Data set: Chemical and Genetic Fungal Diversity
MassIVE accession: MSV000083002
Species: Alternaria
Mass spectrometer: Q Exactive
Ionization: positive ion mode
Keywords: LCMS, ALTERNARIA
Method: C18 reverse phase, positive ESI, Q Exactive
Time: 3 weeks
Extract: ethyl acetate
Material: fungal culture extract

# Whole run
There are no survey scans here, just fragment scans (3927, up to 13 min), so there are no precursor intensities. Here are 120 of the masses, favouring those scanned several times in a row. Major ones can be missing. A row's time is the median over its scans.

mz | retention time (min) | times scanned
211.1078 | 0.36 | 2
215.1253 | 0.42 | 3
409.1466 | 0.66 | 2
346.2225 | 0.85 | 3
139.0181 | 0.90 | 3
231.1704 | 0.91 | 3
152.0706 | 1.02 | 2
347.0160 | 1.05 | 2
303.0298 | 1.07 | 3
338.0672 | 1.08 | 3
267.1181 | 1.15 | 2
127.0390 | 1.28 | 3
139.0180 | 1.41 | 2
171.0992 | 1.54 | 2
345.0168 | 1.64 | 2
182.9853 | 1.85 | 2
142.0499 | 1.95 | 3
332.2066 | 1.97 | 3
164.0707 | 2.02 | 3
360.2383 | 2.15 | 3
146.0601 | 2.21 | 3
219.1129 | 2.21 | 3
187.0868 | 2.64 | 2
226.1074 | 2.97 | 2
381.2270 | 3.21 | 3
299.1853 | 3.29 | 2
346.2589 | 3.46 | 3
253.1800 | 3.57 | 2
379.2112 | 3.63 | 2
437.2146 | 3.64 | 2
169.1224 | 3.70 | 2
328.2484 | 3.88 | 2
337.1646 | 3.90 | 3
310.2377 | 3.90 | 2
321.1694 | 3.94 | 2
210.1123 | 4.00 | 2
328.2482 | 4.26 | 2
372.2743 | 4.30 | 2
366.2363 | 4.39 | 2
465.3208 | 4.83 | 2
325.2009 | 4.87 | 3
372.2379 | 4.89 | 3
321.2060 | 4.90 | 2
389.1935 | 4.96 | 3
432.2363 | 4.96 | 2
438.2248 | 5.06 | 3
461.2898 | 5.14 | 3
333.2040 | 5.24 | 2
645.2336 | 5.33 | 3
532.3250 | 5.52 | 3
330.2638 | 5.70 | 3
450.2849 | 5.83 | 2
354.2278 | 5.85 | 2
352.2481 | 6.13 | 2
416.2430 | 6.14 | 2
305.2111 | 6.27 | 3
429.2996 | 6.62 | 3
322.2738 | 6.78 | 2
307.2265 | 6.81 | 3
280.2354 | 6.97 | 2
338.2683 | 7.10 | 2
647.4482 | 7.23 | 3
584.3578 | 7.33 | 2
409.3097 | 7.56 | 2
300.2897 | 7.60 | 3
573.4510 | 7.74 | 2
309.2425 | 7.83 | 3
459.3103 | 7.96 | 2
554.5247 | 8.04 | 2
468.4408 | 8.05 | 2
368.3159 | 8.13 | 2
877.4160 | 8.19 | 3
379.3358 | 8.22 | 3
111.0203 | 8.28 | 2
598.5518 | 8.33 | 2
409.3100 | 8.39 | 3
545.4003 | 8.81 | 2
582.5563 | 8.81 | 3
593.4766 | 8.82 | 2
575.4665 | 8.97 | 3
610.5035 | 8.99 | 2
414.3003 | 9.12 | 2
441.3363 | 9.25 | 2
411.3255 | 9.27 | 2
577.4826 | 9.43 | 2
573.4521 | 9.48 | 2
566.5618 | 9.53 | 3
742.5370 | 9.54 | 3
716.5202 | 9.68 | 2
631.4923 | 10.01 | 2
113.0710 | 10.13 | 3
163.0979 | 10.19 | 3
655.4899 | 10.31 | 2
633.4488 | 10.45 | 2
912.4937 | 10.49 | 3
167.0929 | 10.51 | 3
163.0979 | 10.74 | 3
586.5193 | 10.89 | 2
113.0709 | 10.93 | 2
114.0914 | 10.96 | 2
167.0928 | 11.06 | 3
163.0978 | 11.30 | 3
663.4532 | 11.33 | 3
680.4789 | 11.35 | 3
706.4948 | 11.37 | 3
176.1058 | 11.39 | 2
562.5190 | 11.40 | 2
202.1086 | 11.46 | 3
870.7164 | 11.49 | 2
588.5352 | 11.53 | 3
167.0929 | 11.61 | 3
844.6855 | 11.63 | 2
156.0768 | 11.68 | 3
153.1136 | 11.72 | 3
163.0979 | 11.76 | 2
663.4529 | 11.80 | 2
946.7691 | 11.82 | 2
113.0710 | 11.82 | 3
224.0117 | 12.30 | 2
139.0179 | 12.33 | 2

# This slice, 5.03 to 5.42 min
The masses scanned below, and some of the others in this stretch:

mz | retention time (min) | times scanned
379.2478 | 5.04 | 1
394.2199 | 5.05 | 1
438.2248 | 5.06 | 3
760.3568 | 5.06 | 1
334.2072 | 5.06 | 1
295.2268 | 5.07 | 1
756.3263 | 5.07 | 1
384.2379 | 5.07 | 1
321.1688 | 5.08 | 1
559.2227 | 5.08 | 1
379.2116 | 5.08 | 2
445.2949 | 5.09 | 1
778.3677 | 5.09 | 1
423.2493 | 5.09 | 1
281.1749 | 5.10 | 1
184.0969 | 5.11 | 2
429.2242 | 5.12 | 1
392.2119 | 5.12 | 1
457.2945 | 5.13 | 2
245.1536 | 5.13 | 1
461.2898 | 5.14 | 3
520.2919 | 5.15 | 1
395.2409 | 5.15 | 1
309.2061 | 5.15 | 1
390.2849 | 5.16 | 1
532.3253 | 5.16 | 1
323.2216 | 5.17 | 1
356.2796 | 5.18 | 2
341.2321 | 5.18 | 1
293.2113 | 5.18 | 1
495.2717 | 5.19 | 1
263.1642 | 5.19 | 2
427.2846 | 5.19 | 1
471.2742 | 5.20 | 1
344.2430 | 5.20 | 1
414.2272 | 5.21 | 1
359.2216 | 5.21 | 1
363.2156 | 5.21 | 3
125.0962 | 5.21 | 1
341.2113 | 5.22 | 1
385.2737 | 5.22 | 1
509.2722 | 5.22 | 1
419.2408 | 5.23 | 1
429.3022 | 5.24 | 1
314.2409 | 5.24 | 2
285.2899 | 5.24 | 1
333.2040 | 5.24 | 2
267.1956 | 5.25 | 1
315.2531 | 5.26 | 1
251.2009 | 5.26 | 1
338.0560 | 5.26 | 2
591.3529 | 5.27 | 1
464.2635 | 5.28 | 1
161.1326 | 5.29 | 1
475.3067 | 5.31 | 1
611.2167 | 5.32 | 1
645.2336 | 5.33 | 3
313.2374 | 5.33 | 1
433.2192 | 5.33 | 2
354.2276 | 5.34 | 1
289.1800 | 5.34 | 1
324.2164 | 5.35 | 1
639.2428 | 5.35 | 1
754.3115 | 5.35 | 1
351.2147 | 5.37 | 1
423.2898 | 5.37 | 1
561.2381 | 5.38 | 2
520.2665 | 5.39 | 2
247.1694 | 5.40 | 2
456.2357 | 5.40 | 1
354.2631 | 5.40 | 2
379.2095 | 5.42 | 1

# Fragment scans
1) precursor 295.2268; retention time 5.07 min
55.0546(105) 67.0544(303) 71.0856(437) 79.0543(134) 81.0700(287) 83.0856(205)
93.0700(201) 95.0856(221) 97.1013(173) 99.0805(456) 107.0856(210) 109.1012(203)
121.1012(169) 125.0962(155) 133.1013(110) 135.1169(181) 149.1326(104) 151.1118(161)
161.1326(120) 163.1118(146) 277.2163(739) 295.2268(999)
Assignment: Ion formula C18H31O3+; adduct and structure open. Confidence 1.00.
Annotated peaks: 295.2268 C18H31O3+ precursor | 277.2163 C18H29O2+ (H2O lost) | 163.1118 C11H15O+ | 161.1326 C12H17+ | 151.1118 C10H15O+ | 149.1326 C11H17+ | 125.0962 C8H13O+ | 109.1012 C8H13+ | 107.0856 C8H11+ | 99.0805 C6H11O+ | 97.1013 C7H13+ | 95.0856 C7H11+ | 93.0700 C7H9+ | 83.0856 C6H11+ | 81.0700 C6H9+ | 79.0543 C6H7+ | 71.0856 C5H11+ | 67.0544 C5H7+ | 55.0546 C4H7+

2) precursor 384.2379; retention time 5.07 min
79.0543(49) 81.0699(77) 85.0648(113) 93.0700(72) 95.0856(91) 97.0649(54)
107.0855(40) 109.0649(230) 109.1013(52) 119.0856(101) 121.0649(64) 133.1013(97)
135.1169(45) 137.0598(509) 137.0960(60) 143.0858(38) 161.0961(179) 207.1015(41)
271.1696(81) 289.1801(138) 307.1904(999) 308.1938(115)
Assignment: Ion formula C20H34NO6+; adduct and structure open. Confidence 0.99.
Annotated peaks: 307.1904 C18H27O4+ (C2H7NO2 lost) | 289.1801 C18H25O3+ | 271.1696 C18H23O2+ | 207.1015 C12H15O3+ | 161.0961 C11H13O+ | 137.0960 C9H13O+ | 137.0598 C8H9O2+ | 121.0649 C8H9O+ | 119.0856 C9H11+ | 109.1013 C8H13+ | 109.0649 C7H9O+ | 97.0649 C6H9O+ | 95.0856 C7H11+ | 93.0700 C7H9+ | 85.0648 C5H9O+ | 81.0699 C6H9+ | 79.0543 C6H7+

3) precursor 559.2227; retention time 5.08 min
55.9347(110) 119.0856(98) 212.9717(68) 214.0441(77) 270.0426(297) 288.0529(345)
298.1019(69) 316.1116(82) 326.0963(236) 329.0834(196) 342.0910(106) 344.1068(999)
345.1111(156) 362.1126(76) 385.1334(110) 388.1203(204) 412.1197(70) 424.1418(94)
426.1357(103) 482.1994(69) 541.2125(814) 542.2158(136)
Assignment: C25H29F2N8O5+ fits the precursor's mass; [M+H]+ of C25H28F2N8O5. Structure not assigned.
Annotated peaks: 541.2125 C25H27F2N8O4+ (H2O lost) | 426.1357 C24H17FN5O2+ | 412.1197 C23H15FN5O2+ | 388.1203 C16H14F2N8O2+• | 385.1334 C17H15F2N8O+ | 344.1068 C15H12F2N7O+ | 342.0910 C15H10F2N7O+ | 326.0963 C15H10F2N7+ | 288.0529 C12H7FN5O3+ | 119.0856 C9H11+

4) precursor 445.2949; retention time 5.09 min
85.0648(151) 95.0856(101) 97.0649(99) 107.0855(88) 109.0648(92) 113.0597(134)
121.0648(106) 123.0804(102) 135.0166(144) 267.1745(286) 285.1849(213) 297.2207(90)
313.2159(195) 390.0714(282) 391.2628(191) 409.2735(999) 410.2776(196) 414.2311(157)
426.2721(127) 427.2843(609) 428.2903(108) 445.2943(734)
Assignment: Ion formula C27H41O5+; adduct and structure open. Confidence 1.00.
Annotated peaks: 445.2943 C27H41O5+ precursor | 427.2843 C27H39O4+ (H2O lost) | 409.2735 C27H37O3+ (2 H2O lost) | 391.2628 C27H35O2+ (3 H2O lost) | 313.2159 C21H29O2+ | 297.2207 C21H29O+ | 285.1849 C19H25O2+ | 267.1745 C19H23O+ | 123.0804 C8H11O+ | 121.0648 C8H9O+ | 113.0597 C6H9O2+ | 109.0648 C7H9O+ | 107.0855 C8H11+ | 97.0649 C6H9O+ | 95.0856 C7H11+ | 85.0648 C5H9O+

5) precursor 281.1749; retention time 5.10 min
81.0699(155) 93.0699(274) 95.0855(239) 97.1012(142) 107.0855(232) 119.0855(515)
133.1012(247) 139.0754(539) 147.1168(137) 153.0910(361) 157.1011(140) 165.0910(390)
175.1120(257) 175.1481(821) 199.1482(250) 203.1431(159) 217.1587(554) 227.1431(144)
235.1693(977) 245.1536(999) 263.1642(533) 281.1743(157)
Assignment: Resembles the [M+H]+ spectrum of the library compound (C=CC1(C)CC(O)C2(CCC3C(C)(C(=O)O)CCCC3(C)C2=O)C1, m/z 335.2217); the precursor differs by -C4H6. That gives C16H24O4 ([M+H]+). Treat the relationship as a lead only.
Annotated peaks: 281.1743 C16H25O4+ precursor | 263.1642 C16H23O3+ (H2O lost) | 245.1536 C16H21O2+ (2 H2O lost) | 235.1693 C15H23O2+ (CH2O2 lost) | 227.1431 C16H19O+ (3 H2O lost) | 217.1587 C15H21O+ (CH2O2 + H2O lost) | 199.1482 C15H19+ | 175.1481 C13H19+ | 165.0910 C10H13O2+ | 153.0910 C9H13O2+ | 139.0754 C8H11O2+ | 119.0855 C9H11+ | 107.0855 C8H11+ | 95.0855 C7H11+ | 93.0699 C7H9+ | 81.0699 C6H9+

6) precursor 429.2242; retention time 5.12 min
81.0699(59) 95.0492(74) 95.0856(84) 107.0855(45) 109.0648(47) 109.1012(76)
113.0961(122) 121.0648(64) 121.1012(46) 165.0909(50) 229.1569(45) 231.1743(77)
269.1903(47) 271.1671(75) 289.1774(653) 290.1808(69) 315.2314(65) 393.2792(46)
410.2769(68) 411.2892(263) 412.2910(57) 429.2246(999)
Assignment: Ion C23H34NaO6+, likely [M+Na]+ of C23H34O6; structure open. Confidence 0.93.
Annotated peaks: 429.2246 C23H34NaO6+ precursor | 315.2314 C21H31O2+ | 289.1774 C16H26NaO3+ | 271.1671 C16H24NaO2+ | 269.1903 C19H25O+ | 231.1743 C16H23O+ | 229.1569 C14H22NaO+ | 165.0909 C10H13O2+ | 121.0648 C8H9O+ | 113.0961 C7H13O+ | 109.1012 C8H13+ | 109.0648 C7H9O+ | 107.0855 C8H11+ | 95.0856 C7H11+ | 95.0492 C6H7O+ | 81.0699 C6H9+

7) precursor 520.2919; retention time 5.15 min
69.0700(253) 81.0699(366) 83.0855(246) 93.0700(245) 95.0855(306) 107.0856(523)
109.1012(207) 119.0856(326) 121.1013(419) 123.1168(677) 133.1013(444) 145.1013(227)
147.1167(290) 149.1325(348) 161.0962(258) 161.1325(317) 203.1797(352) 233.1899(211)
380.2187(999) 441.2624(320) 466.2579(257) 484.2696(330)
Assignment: Ion formula probably C28H42NO8+. Another ion of the same compound would help confirm this. Confidence 0.59.
Annotated peaks: 484.2696 C28H38NO6+ (2 H2O lost) | 466.2579 C28H36NO5+ (3 H2O lost) | 441.2624 C27H37O5+ (CH5NO3 lost) | 380.2187 C21H32O6+• | 233.1899 C16H25O+ | 203.1797 C15H23+ | 161.1325 C12H17+ | 161.0962 C11H13O+ | 149.1325 C11H17+ | 145.1013 C11H13+ | 123.1168 C9H15+ | 119.0856 C9H11+ | 109.1012 C8H13+ | 107.0856 C8H11+ | 95.0855 C7H11+ | 93.0700 C7H9+ | 83.0855 C6H11+ | 81.0699 C6H9+ | 69.0700 C5H9+

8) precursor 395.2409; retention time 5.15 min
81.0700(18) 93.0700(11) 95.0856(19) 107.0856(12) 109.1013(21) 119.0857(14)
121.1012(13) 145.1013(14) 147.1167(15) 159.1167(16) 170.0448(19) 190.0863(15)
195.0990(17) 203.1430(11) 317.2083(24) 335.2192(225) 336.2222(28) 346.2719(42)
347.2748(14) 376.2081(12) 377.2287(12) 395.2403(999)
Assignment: Ion C20H36NaO6+, likely [M+Na]+ of C20H36O6; structure open. Confidence 0.92.
Annotated peaks: 395.2403 C20H36NaO6+ precursor | 335.2192 C18H32NaO4+ (C2H4O2 lost) | 317.2083 C18H30NaO3+ (C2H6O3 lost) | 203.1430 C14H19O+ | 195.0990 C9H16NaO3+ | 159.1167 C12H15+ | 145.1013 C11H13+ | 119.0857 C9H11+ | 109.1013 C8H13+ | 107.0856 C8H11+ | 95.0856 C7H11+ | 93.0700 C7H9+ | 81.0700 C6H9+

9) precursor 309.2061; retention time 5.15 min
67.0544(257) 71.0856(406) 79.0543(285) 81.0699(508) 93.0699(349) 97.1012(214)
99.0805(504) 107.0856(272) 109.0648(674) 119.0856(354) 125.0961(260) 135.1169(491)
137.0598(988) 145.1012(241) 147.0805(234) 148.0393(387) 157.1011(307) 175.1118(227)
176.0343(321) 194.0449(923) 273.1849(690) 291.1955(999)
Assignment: Ion formula C18H29O4+; adduct and structure open. Confidence 0.99.
Annotated peaks: 291.1955 C18H27O3+ (H2O lost) | 273.1849 C18H25O2+ (2 H2O lost) | 175.1118 C12H15O+ | 157.1011 C12H13+ | 147.0805 C10H11O+ | 145.1012 C11H13+ | 137.0598 C8H9O2+ | 125.0961 C8H13O+ | 119.0856 C9H11+ | 109.0648 C7H9O+ | 107.0856 C8H11+ | 99.0805 C6H11O+ | 97.1012 C7H13+ | 93.0699 C7H9+ | 81.0699 C6H9+ | 79.0543 C6H7+ | 71.0856 C5H11+ | 67.0544 C5H7+

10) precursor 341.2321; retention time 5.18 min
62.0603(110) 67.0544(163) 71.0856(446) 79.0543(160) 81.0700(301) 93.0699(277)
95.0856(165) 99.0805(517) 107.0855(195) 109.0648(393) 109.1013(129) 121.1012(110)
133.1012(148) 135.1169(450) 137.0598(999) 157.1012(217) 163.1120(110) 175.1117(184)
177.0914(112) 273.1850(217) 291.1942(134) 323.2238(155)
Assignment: Ion formula C19H33O5+; adduct and structure open. Confidence 1.00.
Annotated peaks: 273.1850 C18H25O2+ | 177.0914 C11H13O2+ | 175.1117 C12H15O+ | 163.1120 C11H15O+ | 157.1012 C12H13+ | 137.0598 C8H9O2+ | 109.1013 C8H13+ | 109.0648 C7H9O+ | 107.0855 C8H11+ | 99.0805 C6H11O+ | 95.0856 C7H11+ | 93.0699 C7H9+ | 81.0700 C6H9+ | 79.0543 C6H7+ | 71.0856 C5H11+ | 67.0544 C5H7+

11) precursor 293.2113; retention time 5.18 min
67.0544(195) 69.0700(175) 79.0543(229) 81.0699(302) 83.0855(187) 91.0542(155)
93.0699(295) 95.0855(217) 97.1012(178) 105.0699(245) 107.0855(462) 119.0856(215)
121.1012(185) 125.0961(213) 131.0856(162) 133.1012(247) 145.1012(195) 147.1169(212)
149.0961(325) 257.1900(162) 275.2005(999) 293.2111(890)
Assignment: Ion formula C18H29O3+; adduct and structure open. Confidence 1.00. Likely class: Fatty Acyls.
Annotated peaks: 293.2111 C18H29O3+ precursor | 275.2005 C18H27O2+ (H2O lost) | 257.1900 C18H25O+ (2 H2O lost) | 149.0961 C10H13O+ | 145.1012 C11H13+ | 131.0856 C10H11+ | 125.0961 C8H13O+ | 119.0856 C9H11+ | 107.0855 C8H11+ | 105.0699 C8H9+ | 97.1012 C7H13+ | 95.0855 C7H11+ | 93.0699 C7H9+ | 91.0542 C7H7+ | 83.0855 C6H11+ | 81.0699 C6H9+ | 79.0543 C6H7+ | 69.0700 C5H9+ | 67.0544 C5H7+

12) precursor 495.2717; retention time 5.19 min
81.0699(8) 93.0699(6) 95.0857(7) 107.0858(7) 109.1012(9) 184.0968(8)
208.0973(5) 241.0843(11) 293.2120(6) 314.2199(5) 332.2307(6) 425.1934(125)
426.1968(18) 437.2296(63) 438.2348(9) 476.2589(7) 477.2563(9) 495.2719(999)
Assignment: Ion C28H40NaO6+, likely [M+Na]+ of C28H40O6; structure open. Confidence 0.94.
Annotated peaks: 495.2719 C28H40NaO6+ precursor | 437.2296 C25H34NaO5+ (C3H6O lost) | 425.1934 C23H30NaO6+ (C5H10 lost) | 293.2120 C18H29O3+ | 241.0843 C13H14NaO3+ | 109.1012 C8H13+ | 107.0858 C8H11+ | 95.0857 C7H11+ | 93.0699 C7H9+ | 81.0699 C6H9+

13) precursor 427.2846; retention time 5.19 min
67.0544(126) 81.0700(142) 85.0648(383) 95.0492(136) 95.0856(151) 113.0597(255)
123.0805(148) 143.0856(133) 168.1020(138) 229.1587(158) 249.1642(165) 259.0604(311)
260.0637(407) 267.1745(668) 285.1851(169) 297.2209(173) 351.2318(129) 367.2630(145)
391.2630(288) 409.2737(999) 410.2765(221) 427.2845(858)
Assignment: Ion formula C27H39O4+; adduct and structure open. Confidence 0.99. Likely class: Steroids and steroid derivatives.
Annotated peaks: 427.2845 C27H39O4+ precursor | 409.2737 C27H37O3+ (H2O lost) | 391.2630 C27H35O2+ (2 H2O lost) | 367.2630 C25H35O2+ (C2H4O2 lost) | 351.2318 C24H31O2+ (C3H8O2 lost) | 297.2209 C21H29O+ | 285.1851 C19H25O2+ | 267.1745 C19H23O+ | 249.1642 C19H21+ | 229.1587 C16H21O+ | 143.0856 C11H11+ | 123.0805 C8H11O+ | 113.0597 C6H9O2+ | 95.0856 C7H11+ | 95.0492 C6H7O+ | 85.0648 C5H9O+ | 81.0700 C6H9+ | 67.0544 C5H7+

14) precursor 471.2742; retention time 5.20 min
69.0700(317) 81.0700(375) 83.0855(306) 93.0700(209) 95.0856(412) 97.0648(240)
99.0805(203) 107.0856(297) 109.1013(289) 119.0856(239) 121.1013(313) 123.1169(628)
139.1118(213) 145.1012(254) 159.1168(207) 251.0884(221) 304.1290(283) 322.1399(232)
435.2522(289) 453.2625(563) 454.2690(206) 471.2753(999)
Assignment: Ion formula C28H39O6+; adduct and structure open. Confidence 0.97.
Annotated peaks: 471.2753 C28H39O6+ precursor | 453.2625 C28H37O5+ (H2O lost) | 435.2522 C28H35O4+ (2 H2O lost) | 159.1168 C12H15+ | 145.1012 C11H13+ | 139.1118 C9H15O+ | 123.1169 C9H15+ | 119.0856 C9H11+ | 109.1013 C8H13+ | 107.0856 C8H11+ | 99.0805 C6H11O+ | 97.0648 C6H9O+ | 95.0856 C7H11+ | 93.0700 C7H9+ | 83.0855 C6H11+ | 81.0700 C6H9+ | 69.0700 C5H9+

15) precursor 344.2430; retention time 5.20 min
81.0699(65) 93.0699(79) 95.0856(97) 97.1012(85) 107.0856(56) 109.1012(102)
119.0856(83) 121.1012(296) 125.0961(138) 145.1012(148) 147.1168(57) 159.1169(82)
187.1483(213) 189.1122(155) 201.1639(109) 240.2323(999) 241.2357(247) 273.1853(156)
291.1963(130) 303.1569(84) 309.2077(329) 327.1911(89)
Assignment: Ion formula C18H34NO5+; adduct and structure open. Confidence 1.00.
Annotated peaks: 291.1963 C18H27O3+ (2 H2O + NH3 lost) | 273.1853 C18H25O2+ | 240.2323 C15H30NO+ | 201.1639 C15H21+ | 189.1122 C9H17O4+ | 187.1483 C14H19+ | 159.1169 C12H15+ | 145.1012 C11H13+ | 125.0961 C8H13O+ | 119.0856 C9H11+ | 109.1012 C8H13+ | 107.0856 C8H11+ | 97.1012 C7H13+ | 95.0856 C7H11+ | 93.0699 C7H9+ | 81.0699 C6H9+

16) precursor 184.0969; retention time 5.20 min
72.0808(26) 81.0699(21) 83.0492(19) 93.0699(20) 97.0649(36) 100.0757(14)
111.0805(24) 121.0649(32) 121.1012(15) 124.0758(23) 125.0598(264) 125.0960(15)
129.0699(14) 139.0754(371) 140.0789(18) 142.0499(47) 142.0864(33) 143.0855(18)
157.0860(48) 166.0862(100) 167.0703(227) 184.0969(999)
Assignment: Ion C9H14NO3+, likely [M+H]+ of C9H13NO3; structure open. Confidence 0.92.
Structure candidates for C9H13NO3 [M+H]+, most likely first: 3-Aipta, CC(=O)C1=C(O)C(C(C)C)NC1=O 15% | none of these 85%
Annotated peaks: 184.0969 C9H14NO3+ precursor | 167.0703 C9H11O3+ (NH3 lost) | 166.0862 C9H12NO2+ (H2O lost) | 157.0860 C8H13O3+ (HCN lost) | 142.0864 C7H12NO2+ (C2H2O lost) | 142.0499 C6H8NO3+ (C3H6 lost) | 139.0754 C8H11O2+ (CH3NO lost) | 125.0960 C8H13O+ (CHNO2 lost) | 125.0598 C7H9O2+ (C2H5NO lost) | 124.0758 C7H10NO+ (C2H4O2 lost) | 121.0649 C8H9O+ (CH5NO2 lost) | 111.0805 C7H11O+ (C2H3NO2 lost) | 97.0649 C6H9O+ (C3H5NO2 lost) | 93.0699 C7H9+ (C2H5NO3 lost) | 83.0492 C5H7O+ | 81.0699 C6H9+ | 72.0808 C4H10N+

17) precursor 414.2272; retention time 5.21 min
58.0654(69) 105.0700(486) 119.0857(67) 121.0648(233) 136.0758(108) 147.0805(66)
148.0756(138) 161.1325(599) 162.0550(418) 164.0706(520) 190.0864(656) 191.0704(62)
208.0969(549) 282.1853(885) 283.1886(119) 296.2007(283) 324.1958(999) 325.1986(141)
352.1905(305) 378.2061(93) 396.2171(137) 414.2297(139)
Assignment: Ion C24H32NO5+, likely [M+H]+ of C24H31NO5; structure open. Confidence 0.77.
Annotated peaks: 414.2297 C24H32NO5+ precursor | 396.2171 C24H30NO4+ (H2O lost) | 378.2061 C24H28NO3+ (2 H2O lost) | 352.1905 C22H26NO3+ (C2H6O2 lost) | 324.1958 C21H26NO2+ (C3H6O3 lost) | 296.2007 C20H26NO+ | 282.1853 C19H24NO+ | 208.0969 C11H14NO3+ | 191.0704 C11H11O3+ | 190.0864 C11H12NO2+ | 164.0706 C9H10NO2+ | 162.0550 C9H8NO2+ | 161.1325 C12H17+ | 148.0756 C9H10NO+ | 147.0805 C10H11O+ | 136.0758 C8H10NO+ | 121.0648 C8H9O+ | 119.0857 C9H11+ | 105.0700 C8H9+ | 58.0654 C3H8N+

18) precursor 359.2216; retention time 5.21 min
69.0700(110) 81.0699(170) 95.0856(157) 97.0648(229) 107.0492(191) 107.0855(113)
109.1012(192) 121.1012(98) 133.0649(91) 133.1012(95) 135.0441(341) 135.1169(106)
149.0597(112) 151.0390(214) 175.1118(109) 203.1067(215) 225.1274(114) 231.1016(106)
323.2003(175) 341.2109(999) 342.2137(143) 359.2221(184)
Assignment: Ion formula C22H31O4+; adduct and structure open. Confidence 1.00.
Annotated peaks: 359.2221 C22H31O4+ precursor | 341.2109 C22H29O3+ (H2O lost) | 323.2003 C22H27O2+ (2 H2O lost) | 231.1016 C14H15O3+ | 225.1274 C16H17O+ | 203.1067 C13H15O2+ | 175.1118 C12H15O+ | 151.0390 C8H7O3+ | 149.0597 C9H9O2+ | 135.0441 C8H7O2+ | 133.0649 C9H9O+ | 109.1012 C8H13+ | 107.0855 C8H11+ | 107.0492 C7H7O+ | 97.0648 C6H9O+ | 95.0856 C7H11+ | 81.0699 C6H9+ | 69.0700 C5H9+

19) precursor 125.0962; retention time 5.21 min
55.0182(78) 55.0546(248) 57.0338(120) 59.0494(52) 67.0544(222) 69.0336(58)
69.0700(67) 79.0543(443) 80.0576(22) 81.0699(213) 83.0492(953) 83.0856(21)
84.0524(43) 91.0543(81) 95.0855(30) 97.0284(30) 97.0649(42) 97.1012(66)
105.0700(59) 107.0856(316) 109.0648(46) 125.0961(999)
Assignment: Ion formula C8H13O+; adduct and structure open. Confidence 0.99.
Annotated peaks: 125.0961 C8H13O+ precursor | 109.0648 C7H9O+ (CH4 lost) | 107.0856 C8H11+ (H2O lost) | 97.1012 C7H13+ (CO lost) | 97.0649 C6H9O+ (C2H4 lost) | 91.0543 C7H7+ | 83.0492 C5H7O+ (C3H6 lost) | 81.0699 C6H9+ (C2H4O lost) | 79.0543 C6H7+ (C2H6O lost) | 69.0700 C5H9+ (C3H4O lost) | 69.0336 C4H5O+ (C4H8 lost) | 67.0544 C5H7+ (C3H6O lost) | 59.0494 C3H7O+ (C5H6 lost) | 57.0338 C3H5O+ (C5H8 lost) | 55.0546 C4H7+ (C4H6O lost) | 55.0182 C3H3O+ (C5H10 lost)

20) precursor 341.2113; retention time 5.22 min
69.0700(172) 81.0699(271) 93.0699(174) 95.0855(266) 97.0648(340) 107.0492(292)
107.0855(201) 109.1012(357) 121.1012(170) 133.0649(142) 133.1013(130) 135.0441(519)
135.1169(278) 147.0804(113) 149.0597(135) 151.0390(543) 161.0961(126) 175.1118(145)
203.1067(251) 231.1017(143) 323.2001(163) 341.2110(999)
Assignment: Ion formula C22H29O3+; adduct and structure open. Confidence 1.00.
Annotated peaks: 341.2110 C22H29O3+ precursor | 323.2001 C22H27O2+ (H2O lost) | 231.1017 C14H15O3+ | 203.1067 C13H15O2+ | 175.1118 C12H15O+ | 161.0961 C11H13O+ | 151.0390 C8H7O3+ | 149.0597 C9H9O2+ | 147.0804 C10H11O+ | 135.0441 C8H7O2+ | 133.0649 C9H9O+ | 109.1012 C8H13+ | 107.0855 C8H11+ | 107.0492 C7H7O+ | 97.0648 C6H9O+ | 95.0855 C7H11+ | 93.0699 C7H9+ | 81.0699 C6H9+ | 69.0700 C5H9+

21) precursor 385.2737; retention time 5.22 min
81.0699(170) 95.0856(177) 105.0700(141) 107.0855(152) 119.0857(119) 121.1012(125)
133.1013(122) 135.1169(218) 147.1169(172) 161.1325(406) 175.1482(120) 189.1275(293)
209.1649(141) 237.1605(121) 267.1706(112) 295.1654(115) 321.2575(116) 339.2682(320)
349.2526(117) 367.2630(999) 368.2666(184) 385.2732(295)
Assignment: Ion formula C25H37O3+; adduct and structure open. Confidence 1.00. Likely class: Steroids and steroid derivatives.
Annotated peaks: 385.2732 C25H37O3+ precursor | 367.2630 C25H35O2+ (H2O lost) | 349.2526 C25H33O+ (2 H2O lost) | 339.2682 C24H35O+ (CH2O2 lost) | 321.2575 C24H33+ (CH2O2 + H2O lost) | 189.1275 C13H17O+ | 175.1482 C13H19+ | 161.1325 C12H17+ | 119.0857 C9H11+ | 107.0855 C8H11+ | 105.0700 C8H9+ | 95.0856 C7H11+ | 81.0699 C6H9+

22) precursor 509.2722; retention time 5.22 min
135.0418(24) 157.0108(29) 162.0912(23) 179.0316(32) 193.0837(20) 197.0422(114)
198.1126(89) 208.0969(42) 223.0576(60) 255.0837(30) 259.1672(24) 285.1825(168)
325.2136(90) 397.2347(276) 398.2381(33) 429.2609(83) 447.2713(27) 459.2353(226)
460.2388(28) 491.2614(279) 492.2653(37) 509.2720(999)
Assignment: Ion C25H42NaO9+, likely [M+Na]+ of C25H42O9; structure open. Confidence 0.99.
Annotated peaks: 509.2720 C25H42NaO9+ precursor | 491.2614 C25H40NaO8+ (H2O lost) | 447.2713 C24H40NaO6+ (CH2O3 lost) | 429.2609 C24H38NaO5+ (CH4O4 lost) | 325.2136 C20H30NaO2+ | 285.1825 C17H26NaO2+ | 259.1672 C15H24NaO2+ | 255.0837 C10H16NaO6+ | 223.0576 C9H12NaO5+ | 197.0422 C7H10NaO5+ | 193.0837 C9H14NaO3+ | 179.0316 C7H8NaO4+ | 157.0108 C4H6NaO5+ | 135.0418 C6H8NaO2+

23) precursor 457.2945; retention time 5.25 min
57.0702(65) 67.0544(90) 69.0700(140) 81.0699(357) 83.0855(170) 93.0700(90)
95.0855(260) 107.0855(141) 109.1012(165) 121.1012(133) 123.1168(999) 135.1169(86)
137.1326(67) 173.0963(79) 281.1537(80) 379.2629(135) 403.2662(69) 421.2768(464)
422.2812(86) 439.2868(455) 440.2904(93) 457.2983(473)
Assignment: Ion formula probably C28H41O5+. Confidence 0.80.
Annotated peaks: 457.2983 C28H41O5+ precursor | 379.2629 C26H35O2+ (C2H6O3 lost) | 281.1537 C19H21O2+ | 173.0963 C12H13O+ | 137.1326 C10H17+ | 123.1168 C9H15+ | 109.1012 C8H13+ | 107.0855 C8H11+ | 95.0855 C7H11+ | 93.0700 C7H9+ | 83.0855 C6H11+ | 81.0699 C6H9+ | 69.0700 C5H9+ | 67.0544 C5H7+ | 57.0702 C4H9+

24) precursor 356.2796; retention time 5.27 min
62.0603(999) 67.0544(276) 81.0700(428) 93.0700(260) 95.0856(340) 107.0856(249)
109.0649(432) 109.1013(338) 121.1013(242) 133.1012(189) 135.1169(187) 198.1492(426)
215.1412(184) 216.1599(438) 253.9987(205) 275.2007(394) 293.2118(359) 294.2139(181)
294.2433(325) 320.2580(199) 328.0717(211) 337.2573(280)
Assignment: Ion C20H38NO4+, likely [M+H]+ of C20H37NO4; structure open. Confidence 0.91.
Annotated peaks: 320.2580 C20H34NO2+ (2 H2O lost) | 294.2433 C18H32NO2+ (C2H6O2 lost) | 293.2118 C18H29O3+ | 275.2007 C18H27O2+ | 216.1599 C11H22NO3+ | 198.1492 C11H20NO2+ | 109.1013 C8H13+ | 109.0649 C7H9O+ | 107.0856 C8H11+ | 95.0856 C7H11+ | 93.0700 C7H9+ | 81.0700 C6H9+ | 67.0544 C5H7+ | 62.0603 C2H8NO+

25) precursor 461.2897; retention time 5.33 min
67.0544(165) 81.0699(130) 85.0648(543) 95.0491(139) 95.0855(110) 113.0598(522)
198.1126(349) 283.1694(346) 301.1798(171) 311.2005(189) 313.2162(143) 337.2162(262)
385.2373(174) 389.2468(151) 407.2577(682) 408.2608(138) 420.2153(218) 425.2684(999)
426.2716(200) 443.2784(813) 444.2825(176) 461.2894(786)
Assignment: Ion formula C27H41O6+; adduct and structure open. Confidence 1.00.
Annotated peaks: 461.2894 C27H41O6+ precursor | 443.2784 C27H39O5+ (H2O lost) | 425.2684 C27H37O4+ (2 H2O lost) | 407.2577 C27H35O3+ (3 H2O lost) | 389.2468 C27H33O2+ | 385.2373 C24H33O4+ (C3H8O2 lost) | 313.2162 C21H29O2+ | 311.2005 C21H27O2+ | 301.1798 C19H25O3+ | 283.1694 C19H23O2+ | 113.0598 C6H9O2+ | 95.0855 C7H11+ | 95.0491 C6H7O+ | 85.0648 C5H9O+ | 81.0699 C6H9+ | 67.0544 C5H7+

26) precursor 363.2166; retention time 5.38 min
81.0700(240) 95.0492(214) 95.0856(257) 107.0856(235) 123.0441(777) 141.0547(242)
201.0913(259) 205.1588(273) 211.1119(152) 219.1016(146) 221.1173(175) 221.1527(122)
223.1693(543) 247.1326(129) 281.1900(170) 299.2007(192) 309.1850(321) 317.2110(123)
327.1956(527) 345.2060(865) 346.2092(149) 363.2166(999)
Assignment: Ion C21H31O5+, likely [M+H]+ of C21H30O5; structure open. Confidence 0.97. Likely class: Prenol lipids.
Structure candidates for C21H30O5 [M+H]+, most likely first: Tricycloalternarene K, CC(CCCC(C)C1=CCC2(C)OC3=C(CC12)C(=O)CCC3O)C(=O)O 8% | CC(CCCC(C)C1=CCC2(C)OC3=C(CC12)C(=O)C(O)CC3)C(=O)O 4% | CC(C=O)=CCCC(C)C1=CCC(C)(O)C1CC1=C(O)CCC(O)C1=O 3% | none of these 85%
Annotated peaks: 363.2166 C21H31O5+ precursor | 345.2060 C21H29O4+ (H2O lost) | 327.1956 C21H27O3+ (2 H2O lost) | 317.2110 C20H29O3+ (CH2O2 lost) | 309.1850 C21H25O2+ (3 H2O lost) | 299.2007 C20H27O2+ (CH2O2 + H2O lost) | 281.1900 C20H25O+ | 247.1326 C15H19O3+ | 223.1693 C14H23O2+ | 221.1527 C14H21O2+ | 221.1173 C13H17O3+ | 219.1016 C13H15O3+ | 205.1588 C14H21O+ | 201.0913 C13H13O2+ | 141.0547 C7H9O3+ | 123.0441 C7H7O2+ | 107.0856 C8H11+ | 95.0856 C7H11+ | 95.0492 C6H7O+ | 81.0700 C6H9+

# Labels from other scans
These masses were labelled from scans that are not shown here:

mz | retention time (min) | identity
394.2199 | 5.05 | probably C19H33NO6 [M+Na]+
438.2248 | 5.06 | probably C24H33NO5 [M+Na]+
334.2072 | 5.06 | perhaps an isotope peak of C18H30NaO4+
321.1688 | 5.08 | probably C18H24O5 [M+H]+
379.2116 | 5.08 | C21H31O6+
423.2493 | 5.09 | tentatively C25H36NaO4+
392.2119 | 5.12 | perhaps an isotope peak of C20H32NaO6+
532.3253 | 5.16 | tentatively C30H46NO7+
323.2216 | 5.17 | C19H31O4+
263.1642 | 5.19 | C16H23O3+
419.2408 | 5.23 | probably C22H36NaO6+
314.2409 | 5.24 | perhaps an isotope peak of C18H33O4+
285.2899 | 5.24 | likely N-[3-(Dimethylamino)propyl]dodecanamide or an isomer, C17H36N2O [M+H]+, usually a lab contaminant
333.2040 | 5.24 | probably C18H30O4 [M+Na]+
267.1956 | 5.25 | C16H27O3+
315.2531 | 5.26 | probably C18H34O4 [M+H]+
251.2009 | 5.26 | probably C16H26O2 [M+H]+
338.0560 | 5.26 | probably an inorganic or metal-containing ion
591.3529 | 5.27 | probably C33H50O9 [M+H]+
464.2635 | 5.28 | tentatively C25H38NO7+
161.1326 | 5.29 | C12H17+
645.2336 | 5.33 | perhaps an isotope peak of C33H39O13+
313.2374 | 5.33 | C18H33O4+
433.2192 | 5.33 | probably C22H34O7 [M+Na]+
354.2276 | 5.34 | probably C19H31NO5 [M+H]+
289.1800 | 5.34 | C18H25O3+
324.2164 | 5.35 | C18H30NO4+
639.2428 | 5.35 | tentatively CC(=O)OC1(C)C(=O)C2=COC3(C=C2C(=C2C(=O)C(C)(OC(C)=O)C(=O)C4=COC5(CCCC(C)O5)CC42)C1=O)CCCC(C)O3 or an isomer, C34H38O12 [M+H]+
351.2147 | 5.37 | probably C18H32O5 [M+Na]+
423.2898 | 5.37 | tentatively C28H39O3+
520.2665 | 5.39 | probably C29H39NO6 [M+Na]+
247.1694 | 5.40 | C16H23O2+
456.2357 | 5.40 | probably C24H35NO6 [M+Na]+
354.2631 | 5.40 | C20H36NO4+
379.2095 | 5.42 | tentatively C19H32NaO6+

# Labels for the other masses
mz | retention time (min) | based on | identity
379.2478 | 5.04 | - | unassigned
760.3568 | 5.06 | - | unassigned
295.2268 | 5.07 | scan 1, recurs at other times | C18H31O3+ (perhaps background, or a peak's tail)
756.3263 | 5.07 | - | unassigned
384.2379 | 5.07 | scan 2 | C20H34NO6+
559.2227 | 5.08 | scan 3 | probably C25H28F2N8O5 [M+H]+
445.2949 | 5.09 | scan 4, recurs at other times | C27H41O5+ (perhaps background, or a peak's tail)
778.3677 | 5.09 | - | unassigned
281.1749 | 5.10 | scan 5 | probably C16H24O4 [M+H]+
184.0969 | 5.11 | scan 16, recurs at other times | probably C9H13NO3 [M+H]+ (perhaps background, or a peak's tail)
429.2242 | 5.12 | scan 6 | probably C23H34O6 [M+Na]+
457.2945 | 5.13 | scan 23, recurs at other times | tentatively C28H41O5+ (perhaps background, or a peak's tail)
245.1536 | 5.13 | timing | probably [M+H-2H2O]+ of the molecule that gives 281.1749 (C16H24O4)
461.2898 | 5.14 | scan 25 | C27H41O6+
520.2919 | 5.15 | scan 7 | tentatively C28H42NO8+
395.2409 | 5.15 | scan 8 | probably C20H36O6 [M+Na]+
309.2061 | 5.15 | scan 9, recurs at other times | C18H29O4+ (perhaps background, or a peak's tail)
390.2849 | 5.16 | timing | probably [M+NH4]+ of the molecule that gives 395.2409 (C20H36O6)
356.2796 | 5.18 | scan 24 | probably C20H37NO4 [M+H]+
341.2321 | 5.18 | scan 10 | C19H33O5+
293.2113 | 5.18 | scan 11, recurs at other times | C18H29O3+ (perhaps background, or a peak's tail)
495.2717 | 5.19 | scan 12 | probably C28H40O6 [M+Na]+
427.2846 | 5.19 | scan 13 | C27H39O4+
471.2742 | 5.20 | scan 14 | C28H39O6+
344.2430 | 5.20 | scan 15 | C18H34NO5+
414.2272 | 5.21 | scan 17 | probably C24H31NO5 [M+H]+
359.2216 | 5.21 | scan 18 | C22H31O4+
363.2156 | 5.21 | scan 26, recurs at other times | probably C21H30O5 [M+H]+ (perhaps background, or a peak's tail)
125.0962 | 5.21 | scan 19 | C8H13O+
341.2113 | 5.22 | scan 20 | C22H29O3+
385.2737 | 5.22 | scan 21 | C25H37O3+
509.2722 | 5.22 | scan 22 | probably C25H42O9 [M+Na]+
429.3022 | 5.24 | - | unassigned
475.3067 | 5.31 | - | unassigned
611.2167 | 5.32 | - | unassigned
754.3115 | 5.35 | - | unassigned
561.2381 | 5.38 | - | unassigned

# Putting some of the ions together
- At 5.10 min, 2 masses probably come from one molecule, C16H24O4: 281.1749 [M+H]+ and 245.1536 [M+H-2H2O]+.
- At 5.15 min, 2 masses probably come from one molecule, C20H36O6: 395.2409 [M+Na]+ and 390.2849 [M+NH4]+.